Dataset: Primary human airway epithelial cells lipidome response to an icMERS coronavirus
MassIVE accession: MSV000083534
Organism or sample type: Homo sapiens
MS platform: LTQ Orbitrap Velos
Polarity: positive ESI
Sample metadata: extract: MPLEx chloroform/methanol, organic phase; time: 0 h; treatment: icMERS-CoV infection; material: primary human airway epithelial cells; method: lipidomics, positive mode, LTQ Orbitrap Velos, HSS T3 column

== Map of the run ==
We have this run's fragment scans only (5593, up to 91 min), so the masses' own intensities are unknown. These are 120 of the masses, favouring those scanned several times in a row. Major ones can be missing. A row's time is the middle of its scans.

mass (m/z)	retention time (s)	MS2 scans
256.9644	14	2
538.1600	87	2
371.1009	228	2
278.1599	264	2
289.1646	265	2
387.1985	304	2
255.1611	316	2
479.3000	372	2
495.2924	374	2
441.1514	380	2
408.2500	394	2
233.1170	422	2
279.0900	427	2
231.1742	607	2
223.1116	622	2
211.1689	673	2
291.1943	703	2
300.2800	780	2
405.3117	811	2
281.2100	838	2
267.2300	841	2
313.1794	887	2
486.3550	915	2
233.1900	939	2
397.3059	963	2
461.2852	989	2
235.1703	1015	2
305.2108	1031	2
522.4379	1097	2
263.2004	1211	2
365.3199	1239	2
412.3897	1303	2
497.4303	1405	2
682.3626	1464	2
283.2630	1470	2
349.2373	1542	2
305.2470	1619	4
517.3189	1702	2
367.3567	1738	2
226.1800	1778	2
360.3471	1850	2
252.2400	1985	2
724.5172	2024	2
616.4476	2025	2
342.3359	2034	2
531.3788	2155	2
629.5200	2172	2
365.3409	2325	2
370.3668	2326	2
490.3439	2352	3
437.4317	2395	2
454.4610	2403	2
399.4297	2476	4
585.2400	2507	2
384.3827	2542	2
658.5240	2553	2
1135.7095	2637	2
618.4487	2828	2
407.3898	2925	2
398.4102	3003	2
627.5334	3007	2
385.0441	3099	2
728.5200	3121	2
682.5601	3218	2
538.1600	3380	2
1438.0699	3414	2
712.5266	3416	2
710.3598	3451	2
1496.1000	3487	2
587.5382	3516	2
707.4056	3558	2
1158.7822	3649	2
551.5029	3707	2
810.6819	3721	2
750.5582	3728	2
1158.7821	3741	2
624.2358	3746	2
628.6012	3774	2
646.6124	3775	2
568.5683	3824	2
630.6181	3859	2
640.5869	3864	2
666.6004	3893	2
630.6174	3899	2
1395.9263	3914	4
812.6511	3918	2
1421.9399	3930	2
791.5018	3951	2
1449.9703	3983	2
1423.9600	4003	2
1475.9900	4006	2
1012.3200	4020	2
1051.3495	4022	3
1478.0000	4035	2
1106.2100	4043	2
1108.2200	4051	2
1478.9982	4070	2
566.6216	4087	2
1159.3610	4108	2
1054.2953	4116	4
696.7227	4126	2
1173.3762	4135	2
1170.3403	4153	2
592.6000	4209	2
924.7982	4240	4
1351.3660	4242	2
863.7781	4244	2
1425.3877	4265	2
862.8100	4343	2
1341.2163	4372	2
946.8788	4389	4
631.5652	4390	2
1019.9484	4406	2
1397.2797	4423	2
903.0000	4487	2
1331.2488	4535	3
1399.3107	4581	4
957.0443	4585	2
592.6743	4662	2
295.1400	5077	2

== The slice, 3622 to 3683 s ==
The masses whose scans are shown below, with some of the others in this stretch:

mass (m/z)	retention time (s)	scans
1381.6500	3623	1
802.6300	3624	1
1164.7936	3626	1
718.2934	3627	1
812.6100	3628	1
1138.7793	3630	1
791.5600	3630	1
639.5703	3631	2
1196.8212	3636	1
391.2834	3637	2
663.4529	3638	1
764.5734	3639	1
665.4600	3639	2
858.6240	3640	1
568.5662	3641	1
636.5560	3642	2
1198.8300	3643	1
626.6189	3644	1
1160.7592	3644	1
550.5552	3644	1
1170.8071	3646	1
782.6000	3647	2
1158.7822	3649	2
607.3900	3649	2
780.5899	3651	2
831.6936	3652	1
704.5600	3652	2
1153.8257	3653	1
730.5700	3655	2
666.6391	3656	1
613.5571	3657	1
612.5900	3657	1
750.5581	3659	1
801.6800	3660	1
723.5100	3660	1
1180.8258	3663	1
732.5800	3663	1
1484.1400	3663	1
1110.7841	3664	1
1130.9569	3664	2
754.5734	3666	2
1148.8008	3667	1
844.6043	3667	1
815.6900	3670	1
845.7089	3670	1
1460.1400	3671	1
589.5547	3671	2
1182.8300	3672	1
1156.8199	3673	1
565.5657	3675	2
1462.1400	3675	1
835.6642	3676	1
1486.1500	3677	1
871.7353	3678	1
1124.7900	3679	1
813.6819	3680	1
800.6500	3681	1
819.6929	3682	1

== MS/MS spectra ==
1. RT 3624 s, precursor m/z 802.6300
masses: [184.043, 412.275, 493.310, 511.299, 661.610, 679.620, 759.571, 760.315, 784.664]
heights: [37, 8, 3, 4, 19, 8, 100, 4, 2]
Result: Tentative composition C45H89NO8P+.

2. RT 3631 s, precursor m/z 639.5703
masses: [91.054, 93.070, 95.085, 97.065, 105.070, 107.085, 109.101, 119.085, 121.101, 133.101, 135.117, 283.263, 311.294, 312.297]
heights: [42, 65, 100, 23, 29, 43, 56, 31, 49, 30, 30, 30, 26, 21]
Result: Tentative composition C43H75O3+.
Fragment ions:
311.294: C20H39O2+
283.263: C18H35O2+
135.117: C10H15+
133.101: C10H13+
121.101: C9H13+
119.085: C9H11+
109.101: C8H13+
107.085: C8H11+
105.070: C8H9+
97.065: C6H9O+
95.085: C7H11+
93.070: C7H9+
91.054: C7H7+

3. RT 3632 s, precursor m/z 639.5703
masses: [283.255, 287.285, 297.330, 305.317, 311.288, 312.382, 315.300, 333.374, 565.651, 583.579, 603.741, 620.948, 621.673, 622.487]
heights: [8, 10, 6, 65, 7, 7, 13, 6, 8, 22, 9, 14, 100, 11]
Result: Tentative composition C43H75O3+. A better scan would help confirm this.

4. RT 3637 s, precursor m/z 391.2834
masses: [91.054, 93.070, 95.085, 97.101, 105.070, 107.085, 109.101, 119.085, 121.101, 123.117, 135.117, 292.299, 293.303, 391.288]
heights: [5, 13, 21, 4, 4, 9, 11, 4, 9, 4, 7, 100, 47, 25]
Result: Tentative composition C24H39O4+. Some main peaks are unassigned, so the spectrum may be mixed.

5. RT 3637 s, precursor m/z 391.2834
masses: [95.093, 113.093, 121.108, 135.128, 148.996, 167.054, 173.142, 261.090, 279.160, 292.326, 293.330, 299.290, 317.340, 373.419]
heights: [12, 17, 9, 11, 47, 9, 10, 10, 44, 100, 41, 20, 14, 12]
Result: Tentative composition C24H39O4+.

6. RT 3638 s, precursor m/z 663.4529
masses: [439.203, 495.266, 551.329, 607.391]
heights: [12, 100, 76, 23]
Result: Likely Tris(2,4-di-tert-butylphenyl)phosphate, CC(C)(C)c1ccc(OP(=O)(Oc2ccc(C(C)(C)C)cc2C(C)(C)C)Oc2ccc(C(C)(C)C)cc2C(C)(C)C)c(C(C)(C)C)c1 (C42H63O4P, [M+H]+). (p = 0.80). Class: Organic phosphoric acids and derivatives.
Chance of each structure for C42H63O4P [M+H]+:
Tris(2,4-di-tert-butylphenyl)phosphate, CC(C)(C)c1ccc(OP(=O)(Oc2ccc(C(C)(C)C)cc2C(C)(C)C)Oc2ccc(C(C)(C)C)cc2C(C)(C)C)c(C(C)(C)C)c1 (0.80)
tris(3,5-ditert-butylphenyl) phosphate, CC(C)(C)c1cc(OP(=O)(Oc2cc(C(C)(C)C)cc(C(C)(C)C)c2)Oc2cc(C(C)(C)C)cc(C(C)(C)C)c2)cc(C(C)(C)C)c1 (0.04)
other (0.16)
Fragment ions:
607.391: C38H56O4P+ (C4H8 lost)
551.329: C34H48O4P+
495.266: C30H40O4P+
439.203: C26H32O4P+

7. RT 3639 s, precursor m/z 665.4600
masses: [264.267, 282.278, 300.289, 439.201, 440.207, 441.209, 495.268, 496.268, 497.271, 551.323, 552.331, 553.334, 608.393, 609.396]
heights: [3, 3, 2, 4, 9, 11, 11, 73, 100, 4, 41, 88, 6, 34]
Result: Tentative composition C42H64O4P+. The selected precursor is its M+2 isotope peak.

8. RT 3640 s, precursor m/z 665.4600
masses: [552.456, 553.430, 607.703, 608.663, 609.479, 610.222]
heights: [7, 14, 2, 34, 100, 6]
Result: Tentative composition C42H64O4P+. The selected precursor is its M+2 isotope peak.

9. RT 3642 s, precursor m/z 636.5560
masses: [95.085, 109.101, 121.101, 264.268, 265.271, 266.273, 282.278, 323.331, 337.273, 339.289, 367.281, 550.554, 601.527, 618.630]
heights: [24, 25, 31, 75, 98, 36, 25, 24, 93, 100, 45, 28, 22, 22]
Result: Tentative composition C39H74NO5+.

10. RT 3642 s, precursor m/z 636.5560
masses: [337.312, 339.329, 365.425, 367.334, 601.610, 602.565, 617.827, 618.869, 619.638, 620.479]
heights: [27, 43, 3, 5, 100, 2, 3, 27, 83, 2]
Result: Reads as inorganic or metal-containing ion. (p = 0.80)

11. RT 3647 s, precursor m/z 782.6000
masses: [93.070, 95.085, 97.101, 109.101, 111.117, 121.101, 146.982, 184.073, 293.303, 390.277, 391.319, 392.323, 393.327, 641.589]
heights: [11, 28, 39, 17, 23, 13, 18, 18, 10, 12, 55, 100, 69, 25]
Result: By mass alone: 121.101 C9H13+, 111.117 C8H15+, 109.101 C8H13+, 97.101 C7H13+, 95.085 C7H11+, 93.070 C7H9+. Formula: undetermined. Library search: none.

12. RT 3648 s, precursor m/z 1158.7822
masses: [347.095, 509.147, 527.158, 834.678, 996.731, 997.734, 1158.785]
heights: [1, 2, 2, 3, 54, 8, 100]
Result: Tentatively CCCCCCCCCCCCCC=CC(O)C(COC1OC(CO)C(O)C(OC2OC(CO)C(O)C(O)C2O)C1OC1OC(CO)C(O)C(O)C1O)NC(=O)CCCCCCCCCCCCCCCCCCCCCCC or a related isomer (C60H113NO18, [M+Na]+). (p = 0.52).
Chance of each structure for C60H113NO18 [M+Na]+:
CCCCCCCCCCCCCC=CC(O)C(COC1OC(CO)C(O)C(OC2OC(CO)C(O)C(O)C2O)C1OC1OC(CO)C(O)C(O)C1O)NC(=O)CCCCCCCCCCCCCCCCCCCCCCC (0.17)
CCCCCCCCCCCCCC=CC(O)C(COC1OC(COC2OC(CO)C(OC3OC(CO)C(O)C(O)C3O)C(O)C2O)C(O)C(O)C1O)NC(=O)CCCCCCCCCCCCCCCCCCCCCCC (0.09)
CCCCCCCCCCCCCC=CC(O)C(COC1OC(CO)C(OC2OC(CO)C(OC3OC(CO)C(O)C(O)C3O)C(O)C2O)C(O)C1O)NC(=O)CCCCCCCCCCCCCCCCCCCCCCC (0.07)
iGb3Cer d18:1/24:0, CCCCCCCCCCCCCC=CC(O)C(COC1OC(CO)C(OC2OC(CO)C(O)C(OC3OC(CO)C(O)C(O)C3O)C2O)C(O)C1O)NC(=O)CCCCCCCCCCCCCCCCCCCCCCC (0.05)
other (0.62)
Fragment ions:
1158.785: C60H113NNaO18+ (precursor)
996.731: C54H103NNaO13+
834.678: C48H93NNaO8+
509.147: C18H30NaO15+

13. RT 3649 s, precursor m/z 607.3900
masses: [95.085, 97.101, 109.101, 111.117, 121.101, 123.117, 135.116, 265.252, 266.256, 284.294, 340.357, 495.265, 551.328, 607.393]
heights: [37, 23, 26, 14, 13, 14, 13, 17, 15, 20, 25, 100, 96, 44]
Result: Likely formula C38H55O4P ([M+H]+, ion C38H56O4P+). (p = 0.79).
Chance of each structure for C38H55O4P [M+H]+:
CC(C)(C)c1ccc(OP(=O)(Oc2ccc(C(C)(C)C)cc2C(C)(C)C)Oc2ccc(C(C)(C)C)cc2C(C)(C)C)cc1 (in silico) (0.15)
(2-tert-butylphenyl) bis(2,4-ditert-butylphenyl) phosphate, CC(C)(C)c1ccc(OP(=O)(Oc2ccccc2C(C)(C)C)Oc2ccc(C(C)(C)C)cc2C(C)(C)C)c(C(C)(C)C)c1 (0.06)
other (0.79)
Fragment ions:
607.393: C38H56O4P+ (precursor)
551.328: C34H48O4P+ (C4H8 lost)
495.265: C30H40O4P+
265.252: C18H33O+
135.116: C10H15+
123.117: C9H15+
121.101: C9H13+
111.117: C8H15+
109.101: C8H13+
97.101: C7H13+
95.085: C7H11+

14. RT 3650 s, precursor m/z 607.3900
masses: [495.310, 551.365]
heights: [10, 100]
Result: Likely formula C38H55O4P ([M+H]+, ion C38H56O4P+). A better scan would help confirm this. (p = 0.75).
Chance of each structure for C38H55O4P [M+H]+:
CC(C)(C)c1ccc(OP(=O)(Oc2ccc(C(C)(C)C)cc2C(C)(C)C)Oc2ccc(C(C)(C)C)cc2C(C)(C)C)cc1 (in silico) (0.11)
(2-tert-butylphenyl) bis(2,4-ditert-butylphenyl) phosphate, CC(C)(C)c1ccc(OP(=O)(Oc2ccccc2C(C)(C)C)Oc2ccc(C(C)(C)C)cc2C(C)(C)C)c(C(C)(C)C)c1 (0.05)
other (0.84)
Fragment ions:
551.365: C35H52O3P+ (C3H4O lost)

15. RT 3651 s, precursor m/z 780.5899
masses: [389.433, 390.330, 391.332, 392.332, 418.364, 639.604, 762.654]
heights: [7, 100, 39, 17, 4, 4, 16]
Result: Likely the lipid PE 40:3 (C45H84NO8P, [M+H-H2O]+). (p = 0.80)

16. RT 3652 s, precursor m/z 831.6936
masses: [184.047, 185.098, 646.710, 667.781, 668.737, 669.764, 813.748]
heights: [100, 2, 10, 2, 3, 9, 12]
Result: Tentative composition C47H96N2O7P+. A better scan would help confirm this.

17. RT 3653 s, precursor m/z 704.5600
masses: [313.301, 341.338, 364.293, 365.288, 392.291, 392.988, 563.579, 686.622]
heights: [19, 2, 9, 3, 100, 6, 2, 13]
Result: Likely the lipid PE O-34:1 (C39H78NO7P, [M+H]+). (p = 0.82).
Fragment ions:
392.291: C20H43NO4P+

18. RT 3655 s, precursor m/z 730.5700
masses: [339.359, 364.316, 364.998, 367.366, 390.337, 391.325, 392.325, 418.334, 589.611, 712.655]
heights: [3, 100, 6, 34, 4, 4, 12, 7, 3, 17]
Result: Composition C41H81NO7P+; not identified further. A better scan would help confirm this.

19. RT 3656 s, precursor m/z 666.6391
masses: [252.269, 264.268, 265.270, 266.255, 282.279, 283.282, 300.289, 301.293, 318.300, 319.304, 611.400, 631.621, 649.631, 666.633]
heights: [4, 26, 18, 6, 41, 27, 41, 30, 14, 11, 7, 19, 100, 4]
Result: Composition C42H84NO4+; not identified further.

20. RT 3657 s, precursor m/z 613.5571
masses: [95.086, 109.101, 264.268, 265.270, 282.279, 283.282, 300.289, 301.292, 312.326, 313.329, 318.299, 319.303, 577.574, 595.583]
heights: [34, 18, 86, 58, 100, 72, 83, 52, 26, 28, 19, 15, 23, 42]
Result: By mass alone: 109.101 C8H13+, 95.086 C7H11+. Formula: undetermined. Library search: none.

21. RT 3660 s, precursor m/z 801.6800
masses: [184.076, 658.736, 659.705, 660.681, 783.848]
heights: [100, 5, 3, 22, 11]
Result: Likely formula C46H93N2O6P ([M+H]+, ion C46H94N2O6P+). (p = 0.80).
Fragment ions:
184.076: C12H10NO+

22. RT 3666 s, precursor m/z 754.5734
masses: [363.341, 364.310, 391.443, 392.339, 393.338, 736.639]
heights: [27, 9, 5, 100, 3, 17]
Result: Composition C43H81NO7P+; not identified further. A better scan would help confirm this.

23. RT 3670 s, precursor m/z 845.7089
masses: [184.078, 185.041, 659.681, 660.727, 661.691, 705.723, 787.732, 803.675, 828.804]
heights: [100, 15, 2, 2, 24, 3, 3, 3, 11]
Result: Tentative composition C48H98N2O7P+. Some main peaks are unassigned, so the spectrum may be mixed.

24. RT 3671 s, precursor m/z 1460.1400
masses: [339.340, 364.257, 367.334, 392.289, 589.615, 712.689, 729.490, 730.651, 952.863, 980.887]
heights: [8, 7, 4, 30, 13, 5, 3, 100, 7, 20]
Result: Tentative composition C82H161N2O14P2+. Another ion of the same compound would help confirm this. Some main peaks are unassigned, so the spectrum may be mixed.

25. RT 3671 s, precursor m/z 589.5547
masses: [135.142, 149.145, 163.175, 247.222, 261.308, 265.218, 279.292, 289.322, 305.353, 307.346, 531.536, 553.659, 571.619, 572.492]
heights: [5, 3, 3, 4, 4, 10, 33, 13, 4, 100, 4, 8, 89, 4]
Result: Composition C39H73O3+; not identified further. A better scan would help confirm this. Some main peaks are unassigned, so the spectrum may be mixed.

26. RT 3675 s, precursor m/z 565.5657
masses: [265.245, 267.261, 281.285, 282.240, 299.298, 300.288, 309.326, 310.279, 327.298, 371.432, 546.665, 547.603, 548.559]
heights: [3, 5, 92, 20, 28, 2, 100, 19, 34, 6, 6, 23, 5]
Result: Composition C36H73N2O2+; not identified further. A better scan would help confirm this.

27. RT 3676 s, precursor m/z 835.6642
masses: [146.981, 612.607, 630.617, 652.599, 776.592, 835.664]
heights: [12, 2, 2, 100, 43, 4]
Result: Lipid SM 42:2;O2 (C47H93N2O6P, [M+Na]+); chains and positions are not fixed. (p = 0.95).
Fragment ions:
835.664: C47H93N2NaO6P+ (precursor)
776.592: C44H84NNaO6P+ (C3H9N lost)
652.599: C42H79NNaO2+
146.981: C2H5NaO4P+

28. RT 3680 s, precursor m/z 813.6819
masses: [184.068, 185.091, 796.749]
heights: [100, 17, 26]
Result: Comes out with scan 27, and together they fit one molecule, C47H93N2O6P, as [M+Na]+ there and [M+H]+ here. The ion is then C47H94N2O6P+.

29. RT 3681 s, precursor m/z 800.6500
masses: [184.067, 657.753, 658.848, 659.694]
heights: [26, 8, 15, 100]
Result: Likely the lipid PC O-38:2 (C46H90NO7P, [M+H]+). (p = 0.80)

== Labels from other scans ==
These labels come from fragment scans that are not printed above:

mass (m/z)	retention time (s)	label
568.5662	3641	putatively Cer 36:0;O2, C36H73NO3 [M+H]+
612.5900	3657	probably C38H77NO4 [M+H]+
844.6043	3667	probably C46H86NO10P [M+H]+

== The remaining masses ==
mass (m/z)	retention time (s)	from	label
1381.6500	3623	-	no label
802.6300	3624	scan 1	tentatively C45H89NO8P+
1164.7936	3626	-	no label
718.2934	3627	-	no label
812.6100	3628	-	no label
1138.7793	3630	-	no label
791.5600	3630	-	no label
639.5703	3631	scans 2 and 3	tentatively C43H75O3+
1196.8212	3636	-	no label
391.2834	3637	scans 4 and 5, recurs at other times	tentatively C24H39O4+ (the spectrum may be mixed) (perhaps background, or a peak's tail)
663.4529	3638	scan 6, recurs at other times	likely Tris(2,4-di-tert-butylphenyl)phosphate, C42H63O4P [M+H]+, usually a lab contaminant (perhaps background, or a peak's tail)
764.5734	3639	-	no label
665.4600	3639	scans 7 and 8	perhaps an isotope peak of C42H64O4P+
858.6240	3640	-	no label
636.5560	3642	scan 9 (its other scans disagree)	tentatively C39H74NO5+
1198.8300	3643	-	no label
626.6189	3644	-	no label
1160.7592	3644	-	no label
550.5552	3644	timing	probably [M+H-H2O]+ of the molecule that gives 568.5662 (putatively Cer 36:0;O2)
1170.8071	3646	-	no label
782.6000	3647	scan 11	no label
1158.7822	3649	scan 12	tentatively CCCCCCCCCCCCCC=CC(O)C(COC1OC(CO)C(O)C(OC2OC(CO)C(O)C(O)C2O)C1OC1OC(CO)C(O)C(O)C1O)NC(=O)CCCCCCCCCCCCCCCCCCCCCCC or an isomer, C60H113NO18 [M+Na]+
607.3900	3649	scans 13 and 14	probably C38H55O4P [M+H]+
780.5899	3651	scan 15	likely PE 40:3, C45H84NO8P [M+H-H2O]+
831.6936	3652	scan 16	tentatively C47H96N2O7P+
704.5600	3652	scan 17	likely PE O-34:1, C39H78NO7P [M+H]+
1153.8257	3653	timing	probably [M+NH4]+ of the molecule that gives 1158.7822 (C60H113NO18)
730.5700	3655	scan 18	probably C41H81NO7P+
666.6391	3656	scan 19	probably C42H84NO4+
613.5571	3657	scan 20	no label
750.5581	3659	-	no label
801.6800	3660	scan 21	probably C46H93N2O6P [M+H]+
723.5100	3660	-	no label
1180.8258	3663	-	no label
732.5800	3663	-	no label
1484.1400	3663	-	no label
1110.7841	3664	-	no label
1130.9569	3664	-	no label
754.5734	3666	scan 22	probably C43H81NO7P+
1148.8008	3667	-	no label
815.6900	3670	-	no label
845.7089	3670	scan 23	tentatively C48H98N2O7P+ (the spectrum may be mixed)
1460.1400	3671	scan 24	tentatively C82H161N2O14P2+ (the spectrum may be mixed)
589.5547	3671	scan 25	probably C39H73O3+ (the spectrum may be mixed)
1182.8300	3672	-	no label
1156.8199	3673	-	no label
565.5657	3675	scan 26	probably C36H73N2O2+
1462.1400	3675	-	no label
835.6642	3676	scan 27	SM 42:2;O2, C47H93N2O6P [M+Na]+
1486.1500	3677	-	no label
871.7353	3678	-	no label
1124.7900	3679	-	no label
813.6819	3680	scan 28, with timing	probably [M+H]+ of the molecule that gives 835.6642 (SM 42:2;O2)
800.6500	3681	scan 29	likely PC O-38:2, C46H90NO7P [M+H]+
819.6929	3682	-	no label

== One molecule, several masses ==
- At 3641 s, 2 masses probably come from one molecule, putatively Cer 36:0;O2 (C36H73NO3): 568.5662 [M+H]+ and 550.5552 [M+H-H2O]+.
- At 3649 s, 2 masses probably come from one molecule, tentatively CCCCCCCCCCCCCC=CC(O)C(COC1OC(CO)C(O)C(OC2OC(CO)C(O)C(O)C2O)C1OC1OC(CO)C(O)C(O)C1O)NC(=O)CCCCCCCCCCCCCCCCCCCCCCC or an isomer (C60H113NO18): 1158.7822 [M+Na]+ and 1153.8257 [M+NH4]+.
- At 3676 s, 2 masses probably come from one molecule, SM 42:2;O2 (C47H93N2O6P): 835.6642 [M+Na]+ and 813.6819 [M+H]+.